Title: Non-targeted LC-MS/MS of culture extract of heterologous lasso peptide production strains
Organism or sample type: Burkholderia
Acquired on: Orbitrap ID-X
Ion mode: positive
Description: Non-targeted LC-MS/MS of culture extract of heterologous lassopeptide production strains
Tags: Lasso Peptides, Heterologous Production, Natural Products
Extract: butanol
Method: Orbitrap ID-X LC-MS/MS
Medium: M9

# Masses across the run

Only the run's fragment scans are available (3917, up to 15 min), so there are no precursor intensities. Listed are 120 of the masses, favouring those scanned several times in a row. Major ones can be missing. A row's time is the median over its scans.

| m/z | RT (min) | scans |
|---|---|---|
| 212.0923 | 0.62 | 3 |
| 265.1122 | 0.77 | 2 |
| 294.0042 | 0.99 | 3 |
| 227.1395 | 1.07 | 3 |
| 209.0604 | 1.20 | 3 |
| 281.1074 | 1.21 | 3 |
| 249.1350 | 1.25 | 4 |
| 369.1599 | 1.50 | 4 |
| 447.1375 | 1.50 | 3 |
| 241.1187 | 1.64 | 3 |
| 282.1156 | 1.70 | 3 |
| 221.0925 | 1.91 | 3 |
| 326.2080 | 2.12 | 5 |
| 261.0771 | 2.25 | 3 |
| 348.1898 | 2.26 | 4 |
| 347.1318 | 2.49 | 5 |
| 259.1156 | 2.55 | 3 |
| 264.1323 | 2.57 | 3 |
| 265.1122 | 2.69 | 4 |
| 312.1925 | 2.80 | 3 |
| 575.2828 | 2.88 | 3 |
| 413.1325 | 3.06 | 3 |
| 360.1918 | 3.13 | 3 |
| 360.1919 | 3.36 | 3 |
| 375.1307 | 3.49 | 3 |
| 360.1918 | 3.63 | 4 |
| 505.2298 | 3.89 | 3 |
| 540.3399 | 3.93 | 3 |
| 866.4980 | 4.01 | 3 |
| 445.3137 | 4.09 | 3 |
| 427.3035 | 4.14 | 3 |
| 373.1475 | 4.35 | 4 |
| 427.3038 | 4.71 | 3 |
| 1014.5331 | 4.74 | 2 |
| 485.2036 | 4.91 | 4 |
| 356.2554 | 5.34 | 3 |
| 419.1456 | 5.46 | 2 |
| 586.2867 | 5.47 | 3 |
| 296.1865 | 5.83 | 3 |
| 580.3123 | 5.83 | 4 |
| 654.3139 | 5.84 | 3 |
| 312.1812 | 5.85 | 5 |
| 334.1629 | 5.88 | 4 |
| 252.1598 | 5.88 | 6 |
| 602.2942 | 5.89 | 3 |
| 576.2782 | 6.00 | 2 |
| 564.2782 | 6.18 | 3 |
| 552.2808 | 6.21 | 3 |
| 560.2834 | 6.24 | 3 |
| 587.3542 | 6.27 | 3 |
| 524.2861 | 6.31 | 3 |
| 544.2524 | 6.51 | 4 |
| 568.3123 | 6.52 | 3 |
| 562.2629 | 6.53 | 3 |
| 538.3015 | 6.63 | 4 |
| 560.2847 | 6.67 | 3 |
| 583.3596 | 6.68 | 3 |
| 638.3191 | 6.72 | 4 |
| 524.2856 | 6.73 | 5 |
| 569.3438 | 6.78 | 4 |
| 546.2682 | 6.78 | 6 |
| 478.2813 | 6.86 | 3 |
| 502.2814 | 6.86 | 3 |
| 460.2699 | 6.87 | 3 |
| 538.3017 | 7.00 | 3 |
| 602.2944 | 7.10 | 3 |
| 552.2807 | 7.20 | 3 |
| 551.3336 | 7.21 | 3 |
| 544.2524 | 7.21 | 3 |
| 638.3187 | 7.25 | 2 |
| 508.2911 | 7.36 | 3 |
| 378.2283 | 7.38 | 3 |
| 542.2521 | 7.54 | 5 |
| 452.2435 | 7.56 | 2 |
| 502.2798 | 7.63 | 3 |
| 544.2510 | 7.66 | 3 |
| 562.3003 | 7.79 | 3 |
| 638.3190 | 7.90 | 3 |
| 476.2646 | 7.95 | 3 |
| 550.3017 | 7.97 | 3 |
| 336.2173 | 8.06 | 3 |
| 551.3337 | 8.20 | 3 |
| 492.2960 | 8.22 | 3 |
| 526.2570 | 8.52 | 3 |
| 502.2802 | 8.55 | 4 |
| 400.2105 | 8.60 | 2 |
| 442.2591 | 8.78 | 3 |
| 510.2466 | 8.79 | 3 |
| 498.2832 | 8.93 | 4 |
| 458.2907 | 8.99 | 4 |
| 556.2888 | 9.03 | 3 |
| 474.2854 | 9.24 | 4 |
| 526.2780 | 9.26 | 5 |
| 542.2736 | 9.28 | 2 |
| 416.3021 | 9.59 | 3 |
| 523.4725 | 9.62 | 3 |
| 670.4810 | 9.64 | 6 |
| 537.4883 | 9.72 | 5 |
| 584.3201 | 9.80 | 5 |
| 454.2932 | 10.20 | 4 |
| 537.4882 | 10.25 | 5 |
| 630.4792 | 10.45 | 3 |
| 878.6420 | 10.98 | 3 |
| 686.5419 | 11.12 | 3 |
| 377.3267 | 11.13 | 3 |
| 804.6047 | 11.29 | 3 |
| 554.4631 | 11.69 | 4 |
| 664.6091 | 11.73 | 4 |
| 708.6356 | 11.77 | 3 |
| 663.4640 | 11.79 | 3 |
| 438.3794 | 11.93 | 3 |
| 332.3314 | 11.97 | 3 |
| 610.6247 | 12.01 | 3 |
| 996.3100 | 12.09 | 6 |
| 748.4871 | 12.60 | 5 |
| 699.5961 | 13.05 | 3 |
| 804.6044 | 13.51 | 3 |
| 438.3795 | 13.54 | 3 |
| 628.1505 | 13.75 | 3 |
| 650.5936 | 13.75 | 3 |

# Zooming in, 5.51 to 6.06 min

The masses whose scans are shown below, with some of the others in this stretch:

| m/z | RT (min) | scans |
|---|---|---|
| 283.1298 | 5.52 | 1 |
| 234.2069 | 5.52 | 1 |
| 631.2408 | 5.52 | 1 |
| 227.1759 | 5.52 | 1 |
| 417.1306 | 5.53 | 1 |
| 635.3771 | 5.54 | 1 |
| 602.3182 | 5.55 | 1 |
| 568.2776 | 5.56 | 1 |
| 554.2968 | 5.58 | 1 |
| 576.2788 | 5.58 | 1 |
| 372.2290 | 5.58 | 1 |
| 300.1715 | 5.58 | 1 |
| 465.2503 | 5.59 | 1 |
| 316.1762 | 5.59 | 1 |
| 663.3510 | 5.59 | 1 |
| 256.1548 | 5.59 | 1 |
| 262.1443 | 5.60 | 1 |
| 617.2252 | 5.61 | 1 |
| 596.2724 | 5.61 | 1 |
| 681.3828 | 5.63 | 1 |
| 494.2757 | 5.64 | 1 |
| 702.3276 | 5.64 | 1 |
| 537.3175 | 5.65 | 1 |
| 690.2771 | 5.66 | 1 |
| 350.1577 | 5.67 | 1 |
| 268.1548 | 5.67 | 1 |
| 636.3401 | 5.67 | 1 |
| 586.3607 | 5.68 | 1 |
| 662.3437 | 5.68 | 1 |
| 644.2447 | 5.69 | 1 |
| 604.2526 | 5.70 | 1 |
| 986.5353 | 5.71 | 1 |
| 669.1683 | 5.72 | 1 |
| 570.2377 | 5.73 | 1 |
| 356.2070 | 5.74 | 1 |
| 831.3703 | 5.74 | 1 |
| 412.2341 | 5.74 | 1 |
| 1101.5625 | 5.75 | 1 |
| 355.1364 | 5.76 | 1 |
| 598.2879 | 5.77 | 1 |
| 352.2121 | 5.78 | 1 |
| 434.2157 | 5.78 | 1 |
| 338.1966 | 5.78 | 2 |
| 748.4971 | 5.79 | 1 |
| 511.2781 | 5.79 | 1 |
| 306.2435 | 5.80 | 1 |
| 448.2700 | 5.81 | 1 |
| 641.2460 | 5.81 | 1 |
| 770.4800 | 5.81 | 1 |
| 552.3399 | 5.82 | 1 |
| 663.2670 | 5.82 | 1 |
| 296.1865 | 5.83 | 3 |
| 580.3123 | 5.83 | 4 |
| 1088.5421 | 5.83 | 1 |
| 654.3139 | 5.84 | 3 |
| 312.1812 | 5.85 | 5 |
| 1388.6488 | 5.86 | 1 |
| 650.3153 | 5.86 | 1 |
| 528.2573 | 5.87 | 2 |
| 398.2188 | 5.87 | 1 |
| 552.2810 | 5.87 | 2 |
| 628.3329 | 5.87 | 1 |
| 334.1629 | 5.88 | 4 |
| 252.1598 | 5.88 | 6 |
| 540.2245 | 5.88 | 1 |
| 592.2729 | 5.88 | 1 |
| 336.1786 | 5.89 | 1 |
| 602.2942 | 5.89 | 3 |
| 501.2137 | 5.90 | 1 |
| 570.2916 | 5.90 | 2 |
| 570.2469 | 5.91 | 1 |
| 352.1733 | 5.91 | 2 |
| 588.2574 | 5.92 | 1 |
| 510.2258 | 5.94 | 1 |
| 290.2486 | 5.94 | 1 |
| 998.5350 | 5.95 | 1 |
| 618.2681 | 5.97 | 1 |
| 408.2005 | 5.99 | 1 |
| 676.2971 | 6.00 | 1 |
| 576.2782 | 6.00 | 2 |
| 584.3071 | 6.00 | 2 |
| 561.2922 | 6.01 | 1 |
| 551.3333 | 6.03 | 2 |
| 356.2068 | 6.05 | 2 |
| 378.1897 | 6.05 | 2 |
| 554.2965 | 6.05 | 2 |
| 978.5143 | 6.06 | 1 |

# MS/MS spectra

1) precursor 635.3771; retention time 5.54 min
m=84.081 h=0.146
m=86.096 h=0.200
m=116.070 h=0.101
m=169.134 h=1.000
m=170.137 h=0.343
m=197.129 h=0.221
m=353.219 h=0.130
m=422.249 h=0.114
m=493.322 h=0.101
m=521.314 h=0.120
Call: Ion C31H51N6O8+, likely [M+H]+ of C31H50N6O8; structure open. A better scan would help confirm this. Confidence 0.83.

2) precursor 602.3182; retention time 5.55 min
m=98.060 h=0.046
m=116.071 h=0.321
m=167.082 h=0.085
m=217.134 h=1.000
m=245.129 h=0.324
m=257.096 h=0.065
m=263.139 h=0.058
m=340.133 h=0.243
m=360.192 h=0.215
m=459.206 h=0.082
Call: Low-mass fragments fit 167.082 C8H11N2O2+, 116.071 C5H10NO2+.

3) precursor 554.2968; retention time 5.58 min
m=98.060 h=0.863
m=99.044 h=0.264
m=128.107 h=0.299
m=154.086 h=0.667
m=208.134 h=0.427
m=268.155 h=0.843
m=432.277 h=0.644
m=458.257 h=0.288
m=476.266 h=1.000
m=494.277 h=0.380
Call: Assigned product ions: 476.266 C26H38NO7+, 268.155 C14H22NO4+, 154.086 C8H12NO2+, 98.060 C5H8NO+. Ion C28H44NO10+, likely [M+H]+ of C28H43NO10; structure open. Confidence 0.87.

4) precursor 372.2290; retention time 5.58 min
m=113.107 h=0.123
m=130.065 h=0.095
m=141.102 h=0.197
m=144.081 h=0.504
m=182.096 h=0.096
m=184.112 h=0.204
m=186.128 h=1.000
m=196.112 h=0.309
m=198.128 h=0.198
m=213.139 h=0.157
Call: Fragments: 186.128 C13H16N+, 144.081 C10H10N+. Ion C21H30N3O3+, likely [M+H]+ of C21H29N3O3; structure open. Confidence 1.00.

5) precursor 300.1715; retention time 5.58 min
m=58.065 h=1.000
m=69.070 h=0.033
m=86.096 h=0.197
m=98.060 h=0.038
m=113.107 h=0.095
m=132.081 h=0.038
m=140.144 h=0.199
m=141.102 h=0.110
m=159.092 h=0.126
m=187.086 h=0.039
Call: Ion formula probably C17H22N3O2+. This ion alone may not settle the call. Confidence 0.71.

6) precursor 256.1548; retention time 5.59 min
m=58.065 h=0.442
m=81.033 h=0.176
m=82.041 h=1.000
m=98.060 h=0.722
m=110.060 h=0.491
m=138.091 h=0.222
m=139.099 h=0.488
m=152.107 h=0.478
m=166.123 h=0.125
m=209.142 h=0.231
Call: Fragment formulas: 152.107 C9H14NO+, 110.060 C6H8NO+, 98.060 C5H8NO+. Ion formula probably C13H22NO4+. Confidence 0.79.

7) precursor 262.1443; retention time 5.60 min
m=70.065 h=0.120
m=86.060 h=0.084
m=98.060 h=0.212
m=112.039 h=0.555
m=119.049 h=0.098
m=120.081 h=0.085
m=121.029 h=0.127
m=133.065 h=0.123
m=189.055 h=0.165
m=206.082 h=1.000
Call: Composition C15H20NO3+; not identified further. Confidence 1.00.

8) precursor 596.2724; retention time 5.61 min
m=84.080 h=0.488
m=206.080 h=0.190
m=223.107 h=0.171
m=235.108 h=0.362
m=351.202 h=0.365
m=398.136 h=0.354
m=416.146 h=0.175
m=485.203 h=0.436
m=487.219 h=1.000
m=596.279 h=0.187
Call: Low-mass fragments fit 84.080 C5H10N+.

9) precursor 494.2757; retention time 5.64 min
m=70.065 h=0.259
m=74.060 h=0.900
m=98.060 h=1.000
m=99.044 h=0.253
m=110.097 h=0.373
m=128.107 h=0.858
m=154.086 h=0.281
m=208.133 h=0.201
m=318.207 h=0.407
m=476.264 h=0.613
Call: Peaks explained: 476.264 C26H38NO7+, 128.107 C7H14NO+, 98.060 C5H8NO+, 74.060 C3H8NO+. Composition C26H40NO8+; not identified further. Confidence 1.00.

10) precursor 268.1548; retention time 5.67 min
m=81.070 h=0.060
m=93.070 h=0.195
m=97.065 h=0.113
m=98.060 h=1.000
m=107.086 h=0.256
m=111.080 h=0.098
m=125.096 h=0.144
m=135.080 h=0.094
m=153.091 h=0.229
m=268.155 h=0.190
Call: Composition C14H22NO4+; not identified further. Possibly formed in the source. Confidence 0.96.

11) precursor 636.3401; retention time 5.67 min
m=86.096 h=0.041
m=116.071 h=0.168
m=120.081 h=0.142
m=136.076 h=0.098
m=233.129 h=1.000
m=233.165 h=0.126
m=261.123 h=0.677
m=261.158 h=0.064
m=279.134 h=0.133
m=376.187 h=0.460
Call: Ion C34H46N5O7+, likely [M+H]+ of C34H45N5O7; structure open. Confidence 1.00.
Possible structures for C34H45N5O7 [M+H]+ (probability):
CC(C)CC(NC(=O)C(N)Cc1ccccc1)C(=O)N1CCCC1C(=O)NC(Cc1ccc(O)cc1)C(=O)N1CCCC1C(=O)O (in silico): 6%
CCC(C)C(NC(=O)C(N)Cc1ccccc1)C(=O)N1CCCC1C(=O)NC(Cc1ccc(O)cc1)C(=O)N1CCCC1C(=O)O (in silico): 5%
other: 89%

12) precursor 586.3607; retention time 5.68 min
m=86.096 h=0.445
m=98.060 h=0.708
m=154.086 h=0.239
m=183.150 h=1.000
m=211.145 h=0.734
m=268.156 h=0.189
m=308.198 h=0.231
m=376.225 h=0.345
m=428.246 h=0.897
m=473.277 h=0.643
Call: Ion C31H48N5O6+, likely [M+H]+ of C31H47N5O6; structure open. Confidence 0.91. Likely class: Polypeptides.
Possible structures for C31H47N5O6 [M+H]+ (probability):
CCC(C)C(N)C(=O)N1CCCC1C(=O)N1CCCC1C(=O)NC(CC(C)C)C(=O)NC(Cc1ccccc1)C(=O)O (in silico): 8%
CC(C)CC(N)C(=O)N1CCCC1C(=O)N1CCCC1C(=O)NC(CC(C)C)C(=O)NC(Cc1ccccc1)C(=O)O (in silico): 5%
other: 87%

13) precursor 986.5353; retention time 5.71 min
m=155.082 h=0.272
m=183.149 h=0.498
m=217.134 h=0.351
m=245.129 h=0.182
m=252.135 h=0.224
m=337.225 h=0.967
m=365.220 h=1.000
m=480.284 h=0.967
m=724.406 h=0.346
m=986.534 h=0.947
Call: Ion C51H72N9O11+, likely [M+H]+ of C51H71N9O11; structure open. Confidence 0.92.
Possible structures for C51H71N9O11 [M+H]+ (probability):
CCC(C)C(NC(=O)C1CCCN1C(=O)CNC(=O)C1CCCN1C(=O)C(Cc1ccccc1)NC(=O)C1CCCN1C(=O)C(Cc1ccc(O)cc1)NC(=O)C(N)C(C)C)C(=O)N1CCCC1C(=O)O: 52%
CC(C)CC(NC(=O)C1CCCN1C(=O)CNC(=O)C1CCCN1C(=O)C(Cc1ccccc1)NC(=O)C1CCCN1C(=O)C(Cc1ccc(O)cc1)NC(=O)C(N)C(C)C)C(=O)N1CCCC1C(=O)O (in silico): 3%
other: 45%

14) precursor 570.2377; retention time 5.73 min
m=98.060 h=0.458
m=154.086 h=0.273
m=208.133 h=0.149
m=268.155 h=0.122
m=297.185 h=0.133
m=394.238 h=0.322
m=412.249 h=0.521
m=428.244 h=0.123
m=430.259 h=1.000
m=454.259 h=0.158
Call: Composition C27H40NO10S+; not identified further. Confidence 1.00.

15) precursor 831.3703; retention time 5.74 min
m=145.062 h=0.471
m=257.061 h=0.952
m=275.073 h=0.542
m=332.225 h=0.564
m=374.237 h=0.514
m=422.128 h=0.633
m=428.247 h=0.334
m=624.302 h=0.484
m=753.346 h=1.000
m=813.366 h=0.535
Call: Unassigned.

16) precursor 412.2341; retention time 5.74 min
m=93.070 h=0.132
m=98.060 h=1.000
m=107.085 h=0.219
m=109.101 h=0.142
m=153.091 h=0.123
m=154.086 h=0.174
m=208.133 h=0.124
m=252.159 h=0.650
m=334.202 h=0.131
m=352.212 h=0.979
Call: Losses from the precursor: C2H4O2 to 352.212. Ion formula probably C21H34NO7+. Confidence 0.59.

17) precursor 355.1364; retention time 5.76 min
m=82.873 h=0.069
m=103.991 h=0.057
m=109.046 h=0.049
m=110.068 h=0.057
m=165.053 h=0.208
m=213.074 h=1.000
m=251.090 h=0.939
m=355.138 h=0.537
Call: Ion C15H24NaO8+, likely [M+Na]+ of C15H24O8; structure open. Confidence 0.94. Likely class: Carboxylic acids and derivatives.
Possible structures for C15H24O8 [M+Na]+ (probability):
CC(O)CC(=O)OC(C)CC(=O)OC(C)CC(=O)OC(C)C=O (in silico): 16%
other: 84%

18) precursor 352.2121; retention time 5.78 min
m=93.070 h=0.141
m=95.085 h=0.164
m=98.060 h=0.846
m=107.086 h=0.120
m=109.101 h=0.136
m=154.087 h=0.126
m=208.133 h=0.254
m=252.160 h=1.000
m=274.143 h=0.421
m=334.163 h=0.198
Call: Assigned product ions: 274.143 C16H20NO3+, 252.160 C14H22NO3+, 98.060 C5H8NO+. Ion formula probably C19H30NO5+. Confidence 0.78.

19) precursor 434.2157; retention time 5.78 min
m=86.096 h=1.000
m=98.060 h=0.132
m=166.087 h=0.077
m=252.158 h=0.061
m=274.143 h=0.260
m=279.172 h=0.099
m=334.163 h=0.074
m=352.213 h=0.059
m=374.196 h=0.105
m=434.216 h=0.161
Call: Low-mass fragments fit 166.087 C9H12NO2+, 98.060 C5H8NO+, 86.096 C5H12N+. Candidate ion formulas, none certain: C21H33NNaO7+ 0.49.

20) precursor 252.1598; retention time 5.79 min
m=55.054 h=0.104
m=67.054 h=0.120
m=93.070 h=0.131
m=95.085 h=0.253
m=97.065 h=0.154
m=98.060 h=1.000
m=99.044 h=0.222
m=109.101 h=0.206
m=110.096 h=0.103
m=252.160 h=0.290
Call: Peaks explained: 98.060 C5H8NO+, 95.085 C7H11+. Composition C14H22NO3+; not identified further. Confidence 0.99.

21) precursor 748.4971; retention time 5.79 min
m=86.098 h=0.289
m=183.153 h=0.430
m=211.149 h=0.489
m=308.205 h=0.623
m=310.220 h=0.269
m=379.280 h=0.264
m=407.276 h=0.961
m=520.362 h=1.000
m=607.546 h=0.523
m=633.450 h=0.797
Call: Ion C38H66N7O8+, likely [M+H]+ of C38H65N7O8; structure open. A better scan would help confirm this. Confidence 0.82.

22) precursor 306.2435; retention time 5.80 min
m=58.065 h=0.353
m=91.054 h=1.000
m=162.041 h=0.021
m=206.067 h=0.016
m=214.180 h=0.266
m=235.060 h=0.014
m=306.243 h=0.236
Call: Composition C19H32NO2+; not identified further. Confidence 1.00.

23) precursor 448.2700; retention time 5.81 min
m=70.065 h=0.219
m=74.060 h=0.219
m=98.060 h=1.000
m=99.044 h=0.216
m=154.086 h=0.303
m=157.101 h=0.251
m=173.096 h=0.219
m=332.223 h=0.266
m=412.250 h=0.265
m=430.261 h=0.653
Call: Composition C25H38NO6+; not identified further. Confidence 1.00.

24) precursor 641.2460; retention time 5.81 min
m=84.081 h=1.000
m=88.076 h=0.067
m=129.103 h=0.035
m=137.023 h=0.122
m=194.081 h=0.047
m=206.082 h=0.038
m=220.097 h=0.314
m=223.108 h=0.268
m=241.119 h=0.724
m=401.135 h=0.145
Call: Fragment formulas: 401.135 C20H21N2O7+, 241.119 C11H17N2O4+, 223.108 C11H15N2O3+, 220.097 C12H14NO3+, 137.023 C7H5O3+, 84.081 C5H10N+. Ion C31H37N4O11+, likely [M+H]+ of C31H36N4O11; structure open. Confidence 0.99.
Possible structures for C31H36N4O11 [M+H]+ (probability):
O=C(NCCCCC(NC(=O)c1cccc(O)c1O)C(=O)NCCC(O)CNC(=O)c1cccc(O)c1O)c1cccc(O)c1O (in silico): 9%
O=C(NCCCCC(NC(=O)c1cccc(O)c1O)C(=O)NCCC(CO)NC(=O)c1cccc(O)c1O)c1cccc(O)c1O (in silico): 4%
other: 87%

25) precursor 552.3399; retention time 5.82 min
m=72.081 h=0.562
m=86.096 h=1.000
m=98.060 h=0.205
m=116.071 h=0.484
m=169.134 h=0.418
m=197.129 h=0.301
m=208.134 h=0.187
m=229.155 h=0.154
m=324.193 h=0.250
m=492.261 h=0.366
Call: Ion C27H46N5O7+, likely [M+H]+ of C27H45N5O7; structure open. Confidence 0.91.

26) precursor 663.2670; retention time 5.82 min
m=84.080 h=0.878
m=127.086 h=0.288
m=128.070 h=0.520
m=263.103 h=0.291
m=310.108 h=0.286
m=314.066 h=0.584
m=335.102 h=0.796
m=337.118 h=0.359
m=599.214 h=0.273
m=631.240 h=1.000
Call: Losses from the precursor: CH4O to 631.240. Peaks explained: 631.240 C33H35N4O9+, 337.118 C19H17N2O4+, 335.102 C19H15N2O4+, 314.066 C16H12NO6+, 128.070 C6H10NO2+, 84.080 C5H10N+. Ion formula probably C34H39N4O10+. Confidence 0.53.

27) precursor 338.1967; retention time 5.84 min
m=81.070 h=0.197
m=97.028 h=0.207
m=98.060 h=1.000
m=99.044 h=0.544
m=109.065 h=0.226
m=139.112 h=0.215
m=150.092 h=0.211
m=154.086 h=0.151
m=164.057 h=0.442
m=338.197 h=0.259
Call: Composition C18H28NO5+; not identified further. Confidence 0.99.
Possible structures for C18H27NO5 [M+H]+ (probability):
CC(=O)OC(C)C=CC(=O)NC1CCC(CC=C(C)C=O)OC1C: 25%
other: 75%

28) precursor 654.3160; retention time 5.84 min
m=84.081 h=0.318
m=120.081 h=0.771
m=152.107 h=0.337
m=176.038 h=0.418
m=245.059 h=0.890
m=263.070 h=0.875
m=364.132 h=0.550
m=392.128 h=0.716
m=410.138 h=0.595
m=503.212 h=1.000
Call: Ion C33H44N5O9+, likely [M+H]+ of C33H43N5O9; structure open. A better scan would help confirm this. Confidence 0.76.

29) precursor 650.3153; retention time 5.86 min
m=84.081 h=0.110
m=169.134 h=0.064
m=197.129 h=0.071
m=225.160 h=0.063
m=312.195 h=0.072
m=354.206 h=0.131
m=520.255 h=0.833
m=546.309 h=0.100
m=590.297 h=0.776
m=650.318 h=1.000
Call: Ion C31H49NNaO12+, likely [M+Na]+ of C31H49NO12; structure open. This ion alone may not settle the call. Confidence 0.79.

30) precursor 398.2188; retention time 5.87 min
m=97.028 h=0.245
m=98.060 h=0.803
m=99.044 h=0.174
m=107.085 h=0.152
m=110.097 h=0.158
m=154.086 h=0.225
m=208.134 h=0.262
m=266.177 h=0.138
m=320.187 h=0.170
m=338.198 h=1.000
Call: Losses from the precursor: C2H4O2 to 338.198, C5H8O4 to 266.177. Low-mass fragments fit 154.086 C8H12NO2+, 110.097 C7H12N+, 99.044 C5H7O2+, 98.060 C5H8NO+, 97.028 C5H5O2+.

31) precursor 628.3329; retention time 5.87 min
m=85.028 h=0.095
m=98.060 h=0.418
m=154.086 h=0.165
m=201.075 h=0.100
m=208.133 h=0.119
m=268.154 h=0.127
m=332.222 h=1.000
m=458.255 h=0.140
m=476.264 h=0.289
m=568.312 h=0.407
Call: Comes out with scan 29, and together they fit one molecule, C31H49NO12, as [M+Na]+ there and [M+H]+ here. The ion is then C31H50NO12+.

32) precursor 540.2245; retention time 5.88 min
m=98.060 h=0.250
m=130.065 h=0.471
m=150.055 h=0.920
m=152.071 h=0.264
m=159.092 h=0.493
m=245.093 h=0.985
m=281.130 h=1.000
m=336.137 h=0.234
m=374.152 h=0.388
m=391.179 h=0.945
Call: Fragments: 245.093 C13H13N2O3+, 159.092 C10H11N2+, 150.055 C8H8NO2+. Ion C30H30N5O5+, likely [M+H]+ of C30H29N5O5; structure open. Confidence 0.97.

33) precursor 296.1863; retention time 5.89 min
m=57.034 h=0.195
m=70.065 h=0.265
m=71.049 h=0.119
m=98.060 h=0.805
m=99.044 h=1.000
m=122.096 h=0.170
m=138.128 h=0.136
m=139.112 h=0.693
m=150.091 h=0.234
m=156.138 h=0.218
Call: Peaks explained: 99.044 C5H7O2+, 98.060 C5H8NO+. Ion formula probably C16H26NO4+. Confidence 0.84.

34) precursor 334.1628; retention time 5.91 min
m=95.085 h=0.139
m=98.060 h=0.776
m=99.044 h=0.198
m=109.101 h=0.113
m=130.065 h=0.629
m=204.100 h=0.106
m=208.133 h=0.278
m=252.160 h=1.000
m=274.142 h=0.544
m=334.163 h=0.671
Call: Ion C16H25NNaO5+, likely [M+Na]+ of C16H25NO5; structure open. Confidence 0.96.

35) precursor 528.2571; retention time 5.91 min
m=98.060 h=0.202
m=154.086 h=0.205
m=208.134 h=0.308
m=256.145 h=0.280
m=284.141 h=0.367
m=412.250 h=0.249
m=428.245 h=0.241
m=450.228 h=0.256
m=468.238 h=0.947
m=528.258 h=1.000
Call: Ion C27H39NNaO8+, likely [M+Na]+ of C27H39NO8; structure open. A better scan would help confirm this. Confidence 0.86.
Possible structures for C27H39NO8 [M+Na]+ (probability):
CC(=O)OC(C)C=CC(=O)NC1CC(C)C(CC=C(C)C=CC2OC(C)(O)CC3(CO3)C2=O)OC1C (in silico): 11%
CC(=O)OC(C)C=CC(=O)NC1CC(C)C(CC=C(C)C=CC2OC(CC=O)CC3(CO3)O2)OC1C: 4%
other: 85%

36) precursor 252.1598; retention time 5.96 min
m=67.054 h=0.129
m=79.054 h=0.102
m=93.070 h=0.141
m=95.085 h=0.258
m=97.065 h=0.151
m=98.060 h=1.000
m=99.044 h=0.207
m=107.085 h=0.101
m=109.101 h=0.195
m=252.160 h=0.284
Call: Fragment formulas: 109.101 C8H13+, 99.044 C5H7O2+, 98.060 C5H8NO+, 95.085 C7H11+. Composition C14H22NO3+; not identified further. Possibly formed in the source. Confidence 0.99.

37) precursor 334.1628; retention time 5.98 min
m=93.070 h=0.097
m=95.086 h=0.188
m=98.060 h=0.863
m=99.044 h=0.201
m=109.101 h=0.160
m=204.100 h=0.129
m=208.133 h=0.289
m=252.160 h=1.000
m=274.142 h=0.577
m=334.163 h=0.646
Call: Peaks explained: 274.142 C14H21NNaO3+, 252.160 C14H22NO3+, 208.133 C12H18NO2+, 99.044 C5H7O2+, 98.060 C5H8NO+, 95.086 C7H11+. Ion C16H25NNaO5+, likely [M+Na]+ of C16H25NO5; structure open. Confidence 0.96.

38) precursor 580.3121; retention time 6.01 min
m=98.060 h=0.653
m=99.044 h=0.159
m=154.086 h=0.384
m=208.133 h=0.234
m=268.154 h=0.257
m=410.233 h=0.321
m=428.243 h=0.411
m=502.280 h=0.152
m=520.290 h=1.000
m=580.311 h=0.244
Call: Assigned product ions: 520.290 C28H42NO8+, 428.243 C25H34NO5+, 98.060 C5H8NO+. Composition C30H46NO10+; not identified further. Confidence 1.00.

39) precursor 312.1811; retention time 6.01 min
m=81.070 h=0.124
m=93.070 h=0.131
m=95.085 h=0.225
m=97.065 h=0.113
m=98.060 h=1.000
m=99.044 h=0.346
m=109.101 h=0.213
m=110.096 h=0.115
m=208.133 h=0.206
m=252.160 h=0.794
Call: Elutes with scan 34, and the two masses fit one molecule, C16H25NO5, as [M+Na]+ there and [M+H]+ here. So this ion is probably C16H26NO5+.
Possible structures for C16H25NO5 [M+H]+ (probability):
CC(=O)OC(C)C=CC(=O)NC1CC(C)C(CC=O)OC1C (in silico): 14%
other: 86%

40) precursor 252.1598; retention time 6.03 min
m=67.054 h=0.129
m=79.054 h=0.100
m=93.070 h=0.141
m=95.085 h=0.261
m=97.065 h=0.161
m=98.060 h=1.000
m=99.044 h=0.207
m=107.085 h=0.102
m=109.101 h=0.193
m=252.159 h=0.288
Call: Composition C14H22NO3+; not identified further. Possibly formed in the source. Confidence 0.99.

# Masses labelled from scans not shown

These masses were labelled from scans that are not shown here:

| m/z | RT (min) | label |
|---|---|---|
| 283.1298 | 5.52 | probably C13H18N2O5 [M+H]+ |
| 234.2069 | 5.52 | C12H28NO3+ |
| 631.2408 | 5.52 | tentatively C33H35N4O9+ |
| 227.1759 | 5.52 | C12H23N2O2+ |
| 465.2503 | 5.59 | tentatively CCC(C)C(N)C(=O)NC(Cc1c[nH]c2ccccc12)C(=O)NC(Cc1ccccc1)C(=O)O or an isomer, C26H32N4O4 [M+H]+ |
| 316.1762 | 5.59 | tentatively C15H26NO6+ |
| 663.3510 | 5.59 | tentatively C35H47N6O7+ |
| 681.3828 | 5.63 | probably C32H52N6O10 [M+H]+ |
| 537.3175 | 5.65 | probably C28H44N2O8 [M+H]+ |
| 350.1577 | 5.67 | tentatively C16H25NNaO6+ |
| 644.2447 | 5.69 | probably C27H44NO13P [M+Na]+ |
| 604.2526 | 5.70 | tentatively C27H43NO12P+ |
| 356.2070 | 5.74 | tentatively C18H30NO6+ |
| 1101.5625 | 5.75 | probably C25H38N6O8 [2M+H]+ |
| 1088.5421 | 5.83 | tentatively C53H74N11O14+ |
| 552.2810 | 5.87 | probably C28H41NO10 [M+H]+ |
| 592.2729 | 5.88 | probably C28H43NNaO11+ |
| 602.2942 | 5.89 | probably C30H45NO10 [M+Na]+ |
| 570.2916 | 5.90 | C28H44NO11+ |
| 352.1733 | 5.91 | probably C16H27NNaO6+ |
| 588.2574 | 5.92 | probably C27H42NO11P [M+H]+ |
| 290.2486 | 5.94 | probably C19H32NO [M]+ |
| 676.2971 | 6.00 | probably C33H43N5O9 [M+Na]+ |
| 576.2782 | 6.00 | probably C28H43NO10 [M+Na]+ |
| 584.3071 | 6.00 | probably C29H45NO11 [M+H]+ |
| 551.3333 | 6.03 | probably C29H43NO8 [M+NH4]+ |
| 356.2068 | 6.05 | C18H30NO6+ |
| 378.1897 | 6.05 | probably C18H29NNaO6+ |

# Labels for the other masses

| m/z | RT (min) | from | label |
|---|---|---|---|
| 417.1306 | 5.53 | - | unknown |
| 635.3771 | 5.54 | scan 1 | probably C31H50N6O8 [M+H]+ |
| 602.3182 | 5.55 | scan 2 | unknown |
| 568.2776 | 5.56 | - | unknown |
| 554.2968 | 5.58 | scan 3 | probably C28H43NO10 [M+H]+ |
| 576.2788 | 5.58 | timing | probably [M+Na]+ of the molecule that gives 554.2968 (C28H43NO10) |
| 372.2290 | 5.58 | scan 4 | probably C21H29N3O3 [M+H]+ |
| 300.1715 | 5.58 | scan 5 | tentatively C17H22N3O2+ |
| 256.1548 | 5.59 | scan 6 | tentatively C13H22NO4+ |
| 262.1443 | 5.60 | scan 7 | C15H20NO3+ |
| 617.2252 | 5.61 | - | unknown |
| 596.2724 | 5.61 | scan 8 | unknown |
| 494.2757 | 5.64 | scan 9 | C26H40NO8+ |
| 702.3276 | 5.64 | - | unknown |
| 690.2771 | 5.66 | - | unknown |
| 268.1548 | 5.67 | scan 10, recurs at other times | C14H22NO4+ (perhaps background, or a peak's tail) |
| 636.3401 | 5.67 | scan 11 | probably C34H45N5O7 [M+H]+ |
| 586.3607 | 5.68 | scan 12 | probably C31H47N5O6 [M+H]+ |
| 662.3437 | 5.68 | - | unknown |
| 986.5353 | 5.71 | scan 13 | probably C51H71N9O11 [M+H]+ |
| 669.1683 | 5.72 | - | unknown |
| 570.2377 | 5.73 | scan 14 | C27H40NO10S+ |
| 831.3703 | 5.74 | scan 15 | unknown |
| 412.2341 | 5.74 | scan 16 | tentatively C21H34NO7+ |
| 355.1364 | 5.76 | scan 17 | probably C15H24O8 [M+Na]+ |
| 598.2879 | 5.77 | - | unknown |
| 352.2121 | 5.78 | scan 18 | tentatively C19H30NO5+ |
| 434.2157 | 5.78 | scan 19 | unknown |
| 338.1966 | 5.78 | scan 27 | C18H28NO5+ |
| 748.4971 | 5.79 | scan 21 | probably C38H65N7O8 [M+H]+ |
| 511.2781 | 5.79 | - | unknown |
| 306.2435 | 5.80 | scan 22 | C19H32NO2+ |
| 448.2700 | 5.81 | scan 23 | C25H38NO6+ |
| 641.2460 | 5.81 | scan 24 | probably C31H36N4O11 [M+H]+ |
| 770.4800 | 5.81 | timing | probably [M+Na]+ of the molecule that gives 748.4971 (C38H65N7O8) |
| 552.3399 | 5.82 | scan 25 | probably C27H45N5O7 [M+H]+ |
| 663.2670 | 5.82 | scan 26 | tentatively C34H39N4O10+ |
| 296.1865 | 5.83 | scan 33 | tentatively C16H26NO4+ |
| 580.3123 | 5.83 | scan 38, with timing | probably [M+H]+ of the molecule that gives 602.2942 (C30H45NO10) |
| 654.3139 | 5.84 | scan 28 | probably C33H43N5O9 [M+H]+ |
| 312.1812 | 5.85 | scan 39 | probably C16H25NO5 [M+H]+ |
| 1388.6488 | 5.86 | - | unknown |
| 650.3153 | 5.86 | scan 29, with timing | probably [M+Na]+ of the molecule that gives 628.3329 (C31H49NO12) |
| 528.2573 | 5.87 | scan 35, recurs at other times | probably C27H39NO8 [M+Na]+ (perhaps background, or a peak's tail) |
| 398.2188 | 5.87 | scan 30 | unknown |
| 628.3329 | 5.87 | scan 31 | probably C31H49NO12 [M+H]+ |
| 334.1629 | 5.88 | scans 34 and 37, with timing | probably [M+Na]+ of the molecule that gives 312.1812 (C16H25NO5) |
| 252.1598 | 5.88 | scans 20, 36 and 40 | C14H22NO3+ |
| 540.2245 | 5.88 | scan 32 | probably C30H29N5O5 [M+H]+ |
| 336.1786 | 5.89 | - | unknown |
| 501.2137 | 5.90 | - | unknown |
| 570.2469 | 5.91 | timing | probably [M+H-H2O]+ of the molecule that gives 588.2574 (C27H42NO11P) |
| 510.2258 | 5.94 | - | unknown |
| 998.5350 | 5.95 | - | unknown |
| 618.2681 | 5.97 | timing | probably [M+K]+ of the molecule that gives 602.2942 (C30H45NO10) |
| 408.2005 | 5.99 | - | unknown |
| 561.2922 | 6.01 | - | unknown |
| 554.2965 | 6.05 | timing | probably [M+H]+ of the molecule that gives 576.2782 (C28H43NO10) |
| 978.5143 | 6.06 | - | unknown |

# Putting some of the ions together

- At 5.58 min, 2 masses probably come from one molecule, C28H43NO10: 554.2968 [M+H]+ and 576.2788 [M+Na]+.
- At 5.79 min, 2 masses probably come from one molecule, C38H65N7O8: 748.4971 [M+H]+ and 770.4800 [M+Na]+.
- At 5.85 min, 2 masses probably come from one molecule, C16H25NO5: 312.1812 [M+H]+ and 334.1629 [M+Na]+.
- At 5.87 min, 2 masses probably come from one molecule, C31H49NO12: 628.3329 [M+H]+ and 650.3153 [M+Na]+.
- At 5.89 min, 3 masses probably come from one molecule, C30H45NO10: 602.2942 [M+Na]+, 580.3123 [M+H]+ and 618.2681 [M+K]+.
- At 5.92 min, 2 masses probably come from one molecule, C27H42NO11P: 588.2574 [M+H]+ and 570.2469 [M+H-H2O]+.
- At 6.00 min, 2 masses probably come from one molecule, C28H43NO10: 576.2782 [M+Na]+ and 554.2965 [M+H]+.